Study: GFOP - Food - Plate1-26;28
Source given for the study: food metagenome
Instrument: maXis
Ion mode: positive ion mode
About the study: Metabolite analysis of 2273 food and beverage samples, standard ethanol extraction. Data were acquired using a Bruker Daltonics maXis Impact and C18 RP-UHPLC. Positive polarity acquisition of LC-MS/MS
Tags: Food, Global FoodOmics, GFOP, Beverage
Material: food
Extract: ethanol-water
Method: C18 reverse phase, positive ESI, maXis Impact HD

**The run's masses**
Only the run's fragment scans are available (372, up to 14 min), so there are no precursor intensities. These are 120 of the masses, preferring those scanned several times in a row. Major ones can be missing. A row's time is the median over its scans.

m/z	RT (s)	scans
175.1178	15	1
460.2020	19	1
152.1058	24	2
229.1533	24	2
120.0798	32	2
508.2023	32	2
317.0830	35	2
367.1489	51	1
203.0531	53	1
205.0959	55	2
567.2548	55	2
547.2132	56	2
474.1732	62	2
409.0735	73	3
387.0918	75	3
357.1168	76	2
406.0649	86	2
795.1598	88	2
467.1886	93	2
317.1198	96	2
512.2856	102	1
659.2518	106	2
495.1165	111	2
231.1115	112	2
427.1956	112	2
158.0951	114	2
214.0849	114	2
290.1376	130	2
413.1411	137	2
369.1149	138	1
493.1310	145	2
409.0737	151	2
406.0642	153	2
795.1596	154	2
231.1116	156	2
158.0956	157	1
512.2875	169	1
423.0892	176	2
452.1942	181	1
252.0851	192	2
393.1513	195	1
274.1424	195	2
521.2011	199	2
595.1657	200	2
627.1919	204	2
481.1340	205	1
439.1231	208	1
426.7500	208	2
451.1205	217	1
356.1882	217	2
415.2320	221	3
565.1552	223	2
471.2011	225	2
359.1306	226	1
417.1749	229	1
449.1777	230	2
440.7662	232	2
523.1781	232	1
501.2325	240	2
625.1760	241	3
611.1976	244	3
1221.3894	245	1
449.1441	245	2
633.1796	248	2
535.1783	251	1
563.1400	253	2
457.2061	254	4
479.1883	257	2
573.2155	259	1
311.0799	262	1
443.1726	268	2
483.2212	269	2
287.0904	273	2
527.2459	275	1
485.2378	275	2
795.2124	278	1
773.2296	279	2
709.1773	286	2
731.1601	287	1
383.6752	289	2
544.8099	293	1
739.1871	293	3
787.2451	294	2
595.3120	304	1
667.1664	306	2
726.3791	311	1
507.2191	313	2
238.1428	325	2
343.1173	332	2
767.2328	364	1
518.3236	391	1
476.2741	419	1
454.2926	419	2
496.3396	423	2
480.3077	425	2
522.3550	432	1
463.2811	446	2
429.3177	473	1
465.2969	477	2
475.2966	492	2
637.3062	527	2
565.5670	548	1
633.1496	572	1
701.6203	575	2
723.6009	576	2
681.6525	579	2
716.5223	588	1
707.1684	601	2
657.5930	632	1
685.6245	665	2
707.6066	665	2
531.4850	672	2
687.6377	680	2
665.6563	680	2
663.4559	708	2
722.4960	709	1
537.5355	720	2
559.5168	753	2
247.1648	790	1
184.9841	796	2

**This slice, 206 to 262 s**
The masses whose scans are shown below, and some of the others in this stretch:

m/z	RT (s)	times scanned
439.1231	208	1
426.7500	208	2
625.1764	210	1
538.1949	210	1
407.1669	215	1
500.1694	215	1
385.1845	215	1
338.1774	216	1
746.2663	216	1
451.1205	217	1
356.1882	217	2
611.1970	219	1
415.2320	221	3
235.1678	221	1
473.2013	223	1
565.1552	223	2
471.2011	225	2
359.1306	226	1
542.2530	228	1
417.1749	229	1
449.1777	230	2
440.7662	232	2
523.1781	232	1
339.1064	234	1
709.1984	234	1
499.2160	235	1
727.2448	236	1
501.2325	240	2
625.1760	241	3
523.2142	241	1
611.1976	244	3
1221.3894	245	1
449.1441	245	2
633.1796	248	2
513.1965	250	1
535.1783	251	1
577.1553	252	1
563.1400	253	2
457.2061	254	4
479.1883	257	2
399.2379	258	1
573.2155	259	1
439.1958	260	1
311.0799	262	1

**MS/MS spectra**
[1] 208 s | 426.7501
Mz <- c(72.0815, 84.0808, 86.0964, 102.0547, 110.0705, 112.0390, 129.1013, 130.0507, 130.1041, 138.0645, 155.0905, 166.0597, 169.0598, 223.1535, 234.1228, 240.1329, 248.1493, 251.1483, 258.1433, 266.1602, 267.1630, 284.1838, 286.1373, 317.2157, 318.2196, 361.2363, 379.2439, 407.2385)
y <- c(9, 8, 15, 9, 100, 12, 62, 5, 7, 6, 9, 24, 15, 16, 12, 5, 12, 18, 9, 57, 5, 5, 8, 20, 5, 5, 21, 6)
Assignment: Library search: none. No confident formula. Fragments with one fitting formula: 112.0390 C5H6NO2+, 102.0547 C4H8NO2+, 86.0964 C5H12N+, 84.0808 C5H10N+, 72.0815 C4H10N+.

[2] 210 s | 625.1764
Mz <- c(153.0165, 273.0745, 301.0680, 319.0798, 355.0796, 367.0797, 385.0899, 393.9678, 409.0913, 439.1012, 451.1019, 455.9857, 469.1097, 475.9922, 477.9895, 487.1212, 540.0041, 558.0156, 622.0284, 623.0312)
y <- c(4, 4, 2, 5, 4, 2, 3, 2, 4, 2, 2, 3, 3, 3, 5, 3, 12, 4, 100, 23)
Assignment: Ion formula C28H33O16+; adduct and structure open. Much of the strong signal is not assigned to this ion.

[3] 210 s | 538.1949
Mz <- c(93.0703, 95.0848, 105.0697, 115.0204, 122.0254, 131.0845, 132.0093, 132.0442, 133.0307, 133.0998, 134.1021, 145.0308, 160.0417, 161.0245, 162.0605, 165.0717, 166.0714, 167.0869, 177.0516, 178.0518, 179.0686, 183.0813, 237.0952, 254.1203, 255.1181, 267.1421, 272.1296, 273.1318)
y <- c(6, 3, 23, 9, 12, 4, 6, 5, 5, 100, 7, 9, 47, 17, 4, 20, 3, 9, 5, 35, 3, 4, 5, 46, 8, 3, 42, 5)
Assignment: Tentative composition C25H32NO12+. A better scan would help confirm this.
Ranked candidates for C25H31NO12 [M+H]+:
- 0.35 O=C(OCC1(O)COC(OC2C(Oc3ccc(CCO)cc3)OC(CO)C(O)C2O)C1O)c1cccnc1
- 0.05 O=C(OCC1(O)COC(OC2C(Oc3ccc(CCO)cc3)OC(CO)C(O)C2O)C1O)c1ccccn1
- 0.60 not listed
Fragment ions:
- 254.1203 C9H20NO7+
- 237.0952 C9H17O7+
- 133.0998 C10H13+
- 132.0442 C8H6NO+
- 131.0845 C10H11+
- 105.0697 C8H9+
- 93.0703 C7H9+

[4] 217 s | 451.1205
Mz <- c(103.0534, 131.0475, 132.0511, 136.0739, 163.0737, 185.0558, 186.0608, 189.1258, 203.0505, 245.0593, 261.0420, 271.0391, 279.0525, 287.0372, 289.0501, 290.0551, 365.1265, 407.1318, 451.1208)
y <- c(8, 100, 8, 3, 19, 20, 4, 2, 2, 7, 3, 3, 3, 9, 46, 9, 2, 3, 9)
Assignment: Tentative composition C21H23O11+. A better scan would help confirm this.
Fragment ions:
- 451.1208 precursor
- 287.0372 C11H11O9+ loss of C10H12O2
- 245.0593 C17H9O2+
- 163.0737 C10H11O2+
- 131.0475 C9H7O+
- 103.0534 C8H7+

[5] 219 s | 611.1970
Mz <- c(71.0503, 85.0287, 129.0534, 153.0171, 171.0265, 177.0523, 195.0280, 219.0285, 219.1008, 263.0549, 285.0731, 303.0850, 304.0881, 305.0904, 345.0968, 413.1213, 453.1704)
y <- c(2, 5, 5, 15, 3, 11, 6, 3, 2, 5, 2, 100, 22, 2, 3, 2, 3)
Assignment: Tentatively Hesperidin, COc1ccc(C2CC(=O)c3c(O)cc(OC4OC(COC5OC(C)C(O)C(O)C5O)C(O)C(O)C4O)cc3O2)cc1O or a related isomer (C28H34O15, [M+H]+). Class: Flavonoids.
Fragment ions:
- 303.0850 C16H15O6+
- 263.0549 C13H11O6+
- 195.0280 C9H7O5+
- 177.0523 C10H9O3+
- 153.0171 C7H5O4+
- 129.0534 C6H9O3+
- 85.0287 C4H5O2+

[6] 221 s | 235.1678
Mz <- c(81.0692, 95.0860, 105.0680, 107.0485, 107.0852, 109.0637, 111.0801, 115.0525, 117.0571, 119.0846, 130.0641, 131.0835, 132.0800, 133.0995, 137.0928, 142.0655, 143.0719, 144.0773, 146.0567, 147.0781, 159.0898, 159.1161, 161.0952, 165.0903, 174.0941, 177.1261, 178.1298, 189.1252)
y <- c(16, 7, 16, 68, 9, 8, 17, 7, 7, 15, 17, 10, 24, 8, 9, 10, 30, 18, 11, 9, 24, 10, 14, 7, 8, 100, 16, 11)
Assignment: Tentative composition C15H23O2+.
Fragment ions:
- 189.1252 C13H17O+ loss of C2H6O
- 177.1261 C12H17O+ loss of C3H6O
- 165.0903 C10H13O2+ loss of C5H10
- 161.0952 C11H13O+ loss of C4H10O
- 159.1161 C12H15+ loss of C3H8O2
- 147.0781 C10H11O+ loss of C5H12O
- 133.0995 C10H13+ loss of C5H10O2
- 131.0835 C10H11+ loss of C5H12O2
- 119.0846 C9H11+ loss of C6H12O2
- 115.0525 C9H7+
- 111.0801 C7H11O+ loss of C8H12O
- 109.0637 C7H9O+ loss of C8H14O
- 107.0852 C8H11+ loss of C7H12O2
- 107.0485 C7H7O+ loss of C8H16O
- 105.0680 C8H9+ loss of C7H14O2
- 95.0860 C7H11+ loss of C8H12O2
- 81.0692 C6H9+ loss of C9H14O2

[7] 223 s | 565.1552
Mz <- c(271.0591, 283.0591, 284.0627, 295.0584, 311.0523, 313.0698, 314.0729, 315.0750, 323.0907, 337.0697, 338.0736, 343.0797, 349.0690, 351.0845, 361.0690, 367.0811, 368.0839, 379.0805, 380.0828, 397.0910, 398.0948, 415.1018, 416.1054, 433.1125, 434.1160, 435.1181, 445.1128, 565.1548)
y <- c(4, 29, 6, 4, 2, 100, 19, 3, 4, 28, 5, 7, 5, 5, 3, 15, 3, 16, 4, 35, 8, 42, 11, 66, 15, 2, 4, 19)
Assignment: Likely formula C26H28O14 ([M+H]+, ion C26H29O14+). Class: Flavonoids.
Ranked candidates for C26H28O14 [M+H]+:
- 0.10 Isovitexin 2''-O-arabinoside, O=c1cc(-c2ccc(O)cc2)oc2cc(O)c(C3OC(CO)C(O)C(O)C3OC3OCC(O)C(O)C3O)c(O)c12
- 0.06 O=c1cc(-c2ccc(O)cc2)oc2c(C3OC(CO)C(O)C(O)C3OC3OCC(O)C(O)C3O)c(O)cc(O)c12
- 0.04 O=c1cc(-c2ccc(O)cc2)oc2c(C3OC(CO)C(O)C(O)C3OC3OC(CO)C(O)C3O)c(O)cc(O)c12
- 0.80 not listed
Fragment ions:
- 565.1548 precursor
- 433.1125 C21H21O10+ loss of C5H8O4
- 415.1018 C21H19O9+ loss of C5H10O5
- 397.0910 C21H17O8+ loss of C5H12O6
- 367.0811 C20H15O7+ loss of C6H14O7
- 351.0845 C20H15O6+
- 343.0797 C18H15O7+
- 337.0697 C19H13O6+
- 323.0907 C19H15O5+
- 313.0698 C17H13O6+
- 295.0584 C17H11O5+
- 283.0591 C16H11O5+
- 271.0591 C15H11O5+

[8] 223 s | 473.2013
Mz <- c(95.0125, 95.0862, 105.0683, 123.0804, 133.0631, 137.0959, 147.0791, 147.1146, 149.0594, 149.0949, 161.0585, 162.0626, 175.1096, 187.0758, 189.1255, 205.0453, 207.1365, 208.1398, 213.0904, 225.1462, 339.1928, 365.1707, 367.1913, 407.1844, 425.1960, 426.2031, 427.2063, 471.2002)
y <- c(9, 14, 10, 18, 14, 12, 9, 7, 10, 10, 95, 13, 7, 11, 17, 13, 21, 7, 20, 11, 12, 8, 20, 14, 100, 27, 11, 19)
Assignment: Tentative composition C22H33O11+. A better scan would help confirm this.

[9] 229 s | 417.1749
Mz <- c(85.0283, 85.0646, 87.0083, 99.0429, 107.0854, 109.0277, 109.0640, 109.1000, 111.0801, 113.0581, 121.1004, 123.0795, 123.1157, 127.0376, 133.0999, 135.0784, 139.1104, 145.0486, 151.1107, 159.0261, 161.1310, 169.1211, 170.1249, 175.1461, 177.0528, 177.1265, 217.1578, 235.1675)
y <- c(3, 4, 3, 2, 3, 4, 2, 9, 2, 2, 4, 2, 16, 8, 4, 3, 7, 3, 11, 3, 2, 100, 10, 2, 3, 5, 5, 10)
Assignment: Likely formula C19H28O10 ([M+H]+, ion C19H29O10+). A better scan would help confirm this.
Fragment ions:
- 235.1675 C15H23O2+ loss of C4H6O8
- 217.1578 C15H21O+
- 177.1265 C12H17O+
- 169.1211 C10H17O2+
- 151.1107 C10H15O+
- 139.1104 C9H15O+
- 133.0999 C10H13+
- 127.0376 C6H7O3+
- 123.1157 C9H15+
- 121.1004 C9H13+
- 109.1000 C8H13+
- 109.0277 C6H5O2+
- 85.0646 C5H9O+

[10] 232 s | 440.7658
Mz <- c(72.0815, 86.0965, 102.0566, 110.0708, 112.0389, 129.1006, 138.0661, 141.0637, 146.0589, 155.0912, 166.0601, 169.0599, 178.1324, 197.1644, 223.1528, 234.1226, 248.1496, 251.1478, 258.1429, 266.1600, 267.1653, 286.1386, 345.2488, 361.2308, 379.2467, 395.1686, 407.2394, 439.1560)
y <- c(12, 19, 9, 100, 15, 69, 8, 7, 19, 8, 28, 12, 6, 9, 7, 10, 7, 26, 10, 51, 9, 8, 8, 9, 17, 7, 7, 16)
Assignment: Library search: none. No confident formula. Fragments with one fitting formula: 112.0389 C5H6NO2+, 86.0965 C5H12N+, 72.0815 C4H10N+.

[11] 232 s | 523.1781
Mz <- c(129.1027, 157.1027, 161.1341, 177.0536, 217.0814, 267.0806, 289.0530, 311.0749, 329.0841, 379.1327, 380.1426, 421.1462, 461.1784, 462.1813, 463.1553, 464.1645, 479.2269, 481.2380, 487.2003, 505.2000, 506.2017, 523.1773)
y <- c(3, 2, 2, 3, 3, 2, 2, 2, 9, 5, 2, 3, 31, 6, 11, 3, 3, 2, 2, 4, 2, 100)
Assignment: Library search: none. No confident formula. Losses from the precursor: C2H4O2 to 463.1553. Fragments with one fitting formula: 129.1027 C6H13N2O+.

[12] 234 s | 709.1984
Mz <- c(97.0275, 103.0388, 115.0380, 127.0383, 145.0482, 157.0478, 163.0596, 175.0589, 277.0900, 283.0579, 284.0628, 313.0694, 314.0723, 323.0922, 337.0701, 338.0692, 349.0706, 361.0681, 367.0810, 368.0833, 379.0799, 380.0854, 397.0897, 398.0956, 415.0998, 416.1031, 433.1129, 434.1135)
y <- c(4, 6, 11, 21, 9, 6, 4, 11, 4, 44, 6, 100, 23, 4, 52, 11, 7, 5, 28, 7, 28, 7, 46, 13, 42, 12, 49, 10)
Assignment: Tentative composition C32H37O18+.
Fragment ions:
- 415.0998 C21H19O9+
- 397.0897 C21H17O8+
- 379.0799 C21H15O7+
- 367.0810 C20H15O7+
- 361.0681 C21H13O6+
- 349.0706 C20H13O6+
- 337.0701 C19H13O6+
- 313.0694 C17H13O6+
- 283.0579 C16H11O5+
- 277.0900 C11H17O8+
- 175.0589 C7H11O5+
- 163.0596 C6H11O5+
- 157.0478 C7H9O4+
- 145.0482 C6H9O4+
- 127.0383 C6H7O3+
- 115.0380 C5H7O3+
- 103.0388 C4H7O3+

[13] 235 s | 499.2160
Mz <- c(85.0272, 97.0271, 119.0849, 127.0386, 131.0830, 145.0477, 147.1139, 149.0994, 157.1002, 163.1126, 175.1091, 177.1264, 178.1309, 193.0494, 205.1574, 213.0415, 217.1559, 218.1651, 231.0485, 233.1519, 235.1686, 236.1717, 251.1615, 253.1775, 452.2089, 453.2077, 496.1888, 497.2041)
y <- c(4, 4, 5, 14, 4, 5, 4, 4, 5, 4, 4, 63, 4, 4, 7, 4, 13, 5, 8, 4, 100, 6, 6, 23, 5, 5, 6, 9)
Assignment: Tentative composition C24H35O11+.
Fragment ions:
- 453.2077 C23H33O9+ loss of CH2O2
- 253.1775 C15H25O3+
- 251.1615 C15H23O3+
- 235.1686 C15H23O2+
- 233.1519 C15H21O2+
- 231.0485 C9H11O7+
- 217.1559 C15H21O+
- 205.1574 C14H21O+
- 193.0494 C10H9O4+
- 177.1264 C12H17O+
- 157.1002 C12H13+
- 145.0477 C6H9O4+
- 127.0386 C6H7O3+
- 119.0849 C9H11+
- 97.0271 C5H5O2+
- 85.0272 C4H5O2+

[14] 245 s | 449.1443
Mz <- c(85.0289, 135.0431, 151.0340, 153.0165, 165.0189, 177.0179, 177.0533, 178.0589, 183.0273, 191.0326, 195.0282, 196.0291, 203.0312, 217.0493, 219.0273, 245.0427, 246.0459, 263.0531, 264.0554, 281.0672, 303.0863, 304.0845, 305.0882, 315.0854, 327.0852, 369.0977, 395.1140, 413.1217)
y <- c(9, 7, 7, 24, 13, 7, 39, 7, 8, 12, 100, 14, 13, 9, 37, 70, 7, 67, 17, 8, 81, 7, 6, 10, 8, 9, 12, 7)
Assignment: Likely formula C22H24O10 ([M+H]+, ion C22H25O10+). Class: Flavonoids.
Fragment ions:
- 413.1217 C22H21O8+ loss of 2 H2O
- 369.0977 C20H17O7+
- 327.0852 C18H15O6+ loss of C4H10O4
- 315.0854 C17H15O6+ loss of C5H10O4
- 303.0863 C16H15O6+ loss of C6H10O4
- 263.0531 C13H11O6+ loss of C9H14O4
- 245.0427 C13H9O5+
- 219.0273 C11H7O5+
- 217.0493 C12H9O4+
- 203.0312 C11H7O4+
- 195.0282 C9H7O5+
- 191.0326 C10H7O4+
- 183.0273 C8H7O5+
- 177.0533 C10H9O3+
- 177.0179 C9H5O4+
- 153.0165 C7H5O4+
- 135.0431 C8H7O2+
- 85.0289 C4H5O2+

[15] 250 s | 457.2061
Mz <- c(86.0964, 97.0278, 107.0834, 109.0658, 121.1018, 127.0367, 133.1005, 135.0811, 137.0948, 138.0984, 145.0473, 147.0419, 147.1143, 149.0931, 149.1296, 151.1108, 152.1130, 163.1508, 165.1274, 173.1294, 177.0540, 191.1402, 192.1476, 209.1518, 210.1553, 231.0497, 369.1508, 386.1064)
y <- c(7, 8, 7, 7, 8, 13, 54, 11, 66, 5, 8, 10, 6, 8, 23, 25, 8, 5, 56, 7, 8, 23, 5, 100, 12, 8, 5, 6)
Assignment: Likely formula C22H32O10 ([M+H]+, ion C22H33O10+). Class: Fatty Acyls.
Ranked candidates for C22H32O10 [M+H]+:
- 0.19 CC1=CC(=O)CC(C)(C)C1C=CC(C)OC1OC(COC(=O)CC(=O)O)C(O)C(O)C1O (in silico)
- 0.81 not listed
Fragment ions:
- 369.1508 C18H25O8+ loss of C4H8O2
- 231.0497 C9H11O7+
- 209.1518 C13H21O2+
- 191.1402 C13H19O+
- 177.0540 C10H9O3+
- 165.1274 C11H17O+
- 151.1108 C10H15O+
- 147.0419 C9H7O2+
- 145.0473 C6H9O4+
- 137.0948 C9H13O+
- 133.1005 C10H13+
- 97.0278 C5H5O2+

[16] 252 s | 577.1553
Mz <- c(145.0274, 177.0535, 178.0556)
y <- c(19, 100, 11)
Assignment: Tentative composition C27H29O14+.
Fragment ions:
- 177.0535 C10H9O3+
- 145.0274 C9H5O2+

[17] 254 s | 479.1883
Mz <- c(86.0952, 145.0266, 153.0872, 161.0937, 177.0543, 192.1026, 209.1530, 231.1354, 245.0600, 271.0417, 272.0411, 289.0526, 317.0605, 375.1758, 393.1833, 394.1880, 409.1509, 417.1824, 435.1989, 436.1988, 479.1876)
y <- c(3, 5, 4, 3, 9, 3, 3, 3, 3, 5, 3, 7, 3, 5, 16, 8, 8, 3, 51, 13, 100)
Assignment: Comes out with scan 15, and the two masses fit one molecule, C22H32O10, as [M+H]+ there and [M+Na]+ here. The ion is then C22H32NaO10+.
Ranked candidates for C22H32O10 [M+Na]+:
- 0.12 CC1=CC(=O)CC(C)(C)C1C=CC(C)OC1OC(COC(=O)CC(=O)O)C(O)C(O)C1O (in silico)
- 0.88 not listed
Fragment ions:
- 479.1876 precursor
- 435.1989 C21H32NaO8+ loss of CO2
- 417.1824 C21H30NaO7+ loss of CH2O3
- 393.1833 C19H30NaO7+ loss of C3H2O3
- 317.0605 C14H14NaO7+ loss of C8H18O3
- 209.1530 C13H21O2+
- 177.0543 C10H9O3+
- 153.0872 C7H14NaO2+
- 145.0266 C9H5O2+

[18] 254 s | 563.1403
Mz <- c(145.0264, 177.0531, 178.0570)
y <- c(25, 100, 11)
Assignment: Tentative composition C26H27O14+.
Ranked candidates for C26H26O14 [M+H]+:
- 0.26 COc1cc(C=CC(=O)OC(C(=O)O)C(O)C(OC(=O)C=Cc2ccc(O)c(OC)c2)C(O)C(=O)O)ccc1O
- 0.09 COc1cc(C=CC(=O)OC(C(=O)O)C(O)C(O)C(OC(=O)C=Cc2ccc(O)c(OC)c2)C(=O)O)ccc1O (in silico)
- 0.65 not listed
Fragment ions:
- 177.0531 C10H9O3+
- 145.0264 C9H5O2+

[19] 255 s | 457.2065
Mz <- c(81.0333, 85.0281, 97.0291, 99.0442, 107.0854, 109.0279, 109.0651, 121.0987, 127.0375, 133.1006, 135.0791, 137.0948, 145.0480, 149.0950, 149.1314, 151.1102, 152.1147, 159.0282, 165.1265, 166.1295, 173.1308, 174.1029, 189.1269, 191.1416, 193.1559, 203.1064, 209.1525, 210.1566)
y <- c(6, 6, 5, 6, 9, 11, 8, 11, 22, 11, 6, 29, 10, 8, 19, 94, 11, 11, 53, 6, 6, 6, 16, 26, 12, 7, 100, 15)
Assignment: Ion formula C22H33O10+; adduct and structure open. Class: Fatty Acyls.
Fragment ions:
- 209.1525 C13H21O2+
- 203.1064 C13H15O2+
- 193.1559 C13H21O+
- 191.1416 C13H19O+
- 189.1269 C13H17O+
- 173.1308 C13H17+
- 165.1265 C11H17O+
- 159.0282 C6H7O5+
- 151.1102 C10H15O+
- 149.1314 C11H17+
- 149.0950 C10H13O+
- 145.0480 C6H9O4+
- 137.0948 C9H13O+
- 135.0791 C9H11O+
- 133.1006 C10H13+
- 127.0375 C6H7O3+
- 109.0651 C7H9O+
- 109.0279 C6H5O2+
- 107.0854 C8H11+
- 99.0442 C5H7O2+
- 97.0291 C5H5O2+
- 85.0281 C4H5O2+
- 81.0333 C5H5O+

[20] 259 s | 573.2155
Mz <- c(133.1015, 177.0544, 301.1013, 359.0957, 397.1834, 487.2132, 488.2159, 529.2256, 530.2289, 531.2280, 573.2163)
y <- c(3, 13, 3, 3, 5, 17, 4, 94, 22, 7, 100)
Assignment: Likely formula C24H38O14 ([M+Na]+, ion C24H38NaO14+).
Fragment ions:
- 573.2163 precursor
- 529.2256 C23H38NaO12+ loss of CO2
- 177.0544 C10H9O3+

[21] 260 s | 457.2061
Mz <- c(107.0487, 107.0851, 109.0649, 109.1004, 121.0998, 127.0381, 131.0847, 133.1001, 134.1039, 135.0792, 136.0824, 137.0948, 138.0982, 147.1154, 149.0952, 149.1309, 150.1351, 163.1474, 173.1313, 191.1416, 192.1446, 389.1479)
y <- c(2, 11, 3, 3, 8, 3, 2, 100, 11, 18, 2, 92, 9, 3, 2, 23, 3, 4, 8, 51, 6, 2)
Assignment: Ion formula C22H33O10+; adduct and structure open. Class: Fatty Acyls.
Fragment ions:
- 191.1416 C13H19O+
- 173.1313 C13H17+
- 163.1474 C12H19+
- 149.1309 C11H17+
- 137.0948 C9H13O+
- 135.0792 C9H11O+
- 133.1001 C10H13+
- 121.0998 C9H13+
- 107.0851 C8H11+

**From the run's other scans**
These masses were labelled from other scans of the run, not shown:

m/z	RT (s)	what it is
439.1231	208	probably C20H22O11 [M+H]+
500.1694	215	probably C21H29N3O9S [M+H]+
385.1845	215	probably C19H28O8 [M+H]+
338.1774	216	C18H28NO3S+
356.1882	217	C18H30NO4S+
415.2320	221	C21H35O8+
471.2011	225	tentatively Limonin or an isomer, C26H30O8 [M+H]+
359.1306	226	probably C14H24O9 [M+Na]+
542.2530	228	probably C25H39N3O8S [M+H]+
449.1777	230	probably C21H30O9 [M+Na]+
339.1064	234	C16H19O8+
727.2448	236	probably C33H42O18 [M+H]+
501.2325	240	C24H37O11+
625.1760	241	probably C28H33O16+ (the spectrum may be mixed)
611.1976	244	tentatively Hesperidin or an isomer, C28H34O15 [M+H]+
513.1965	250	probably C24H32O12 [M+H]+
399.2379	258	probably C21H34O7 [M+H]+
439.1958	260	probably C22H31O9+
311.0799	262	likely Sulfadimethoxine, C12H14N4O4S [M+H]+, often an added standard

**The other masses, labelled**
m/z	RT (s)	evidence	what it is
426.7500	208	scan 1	unknown
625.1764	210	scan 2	probably C28H33O16+ (the spectrum may be mixed)
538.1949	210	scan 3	tentatively C25H32NO12+
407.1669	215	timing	probably [M+Na]+ of the molecule that gives 385.1845 (C19H28O8)
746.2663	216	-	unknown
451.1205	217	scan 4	tentatively C21H23O11+
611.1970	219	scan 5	tentatively Hesperidin or an isomer, C28H34O15 [M+H]+
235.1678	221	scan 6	tentatively C15H23O2+
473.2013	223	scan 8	tentatively C22H33O11+
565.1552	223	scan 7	probably C26H28O14 [M+H]+
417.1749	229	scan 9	probably C19H28O10 [M+H]+
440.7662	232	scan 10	unknown
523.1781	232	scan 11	unknown
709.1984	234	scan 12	tentatively C32H37O18+
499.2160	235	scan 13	tentatively C24H35O11+
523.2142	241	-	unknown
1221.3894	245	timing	probably [2M+H]+ of the molecule that gives 611.1976 (tentatively Hesperidin or an isomer)
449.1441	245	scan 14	probably C22H24O10 [M+H]+
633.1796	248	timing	probably [M+Na]+ of the molecule that gives 611.1976 (tentatively Hesperidin or an isomer)
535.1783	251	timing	probably [M+Na]+ of the molecule that gives 513.1965 (C24H32O12)
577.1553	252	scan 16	tentatively C27H29O14+
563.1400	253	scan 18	tentatively C26H27O14+
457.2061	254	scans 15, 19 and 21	probably C22H32O10 [M+H]+
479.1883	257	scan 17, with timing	probably [M+Na]+ of the molecule that gives 457.2061 (C22H32O10)
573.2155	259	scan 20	probably C24H38O14 [M+Na]+

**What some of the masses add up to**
- At 215 s, 2 masses probably come from one molecule, C19H28O8: 385.1845 [M+H]+ and 407.1669 [M+Na]+.
- At 244 s, 3 masses probably come from one molecule, tentatively Hesperidin or an isomer (C28H34O15): 611.1976 [M+H]+, 633.1796 [M+Na]+ and 1221.3894 [2M+H]+.
- At 250 s, 2 masses probably come from one molecule, C24H32O12: 513.1965 [M+H]+ and 535.1783 [M+Na]+.
- At 254 s, 2 masses probably come from one molecule, C22H32O10: 457.2061 [M+H]+ and 479.1883 [M+Na]+.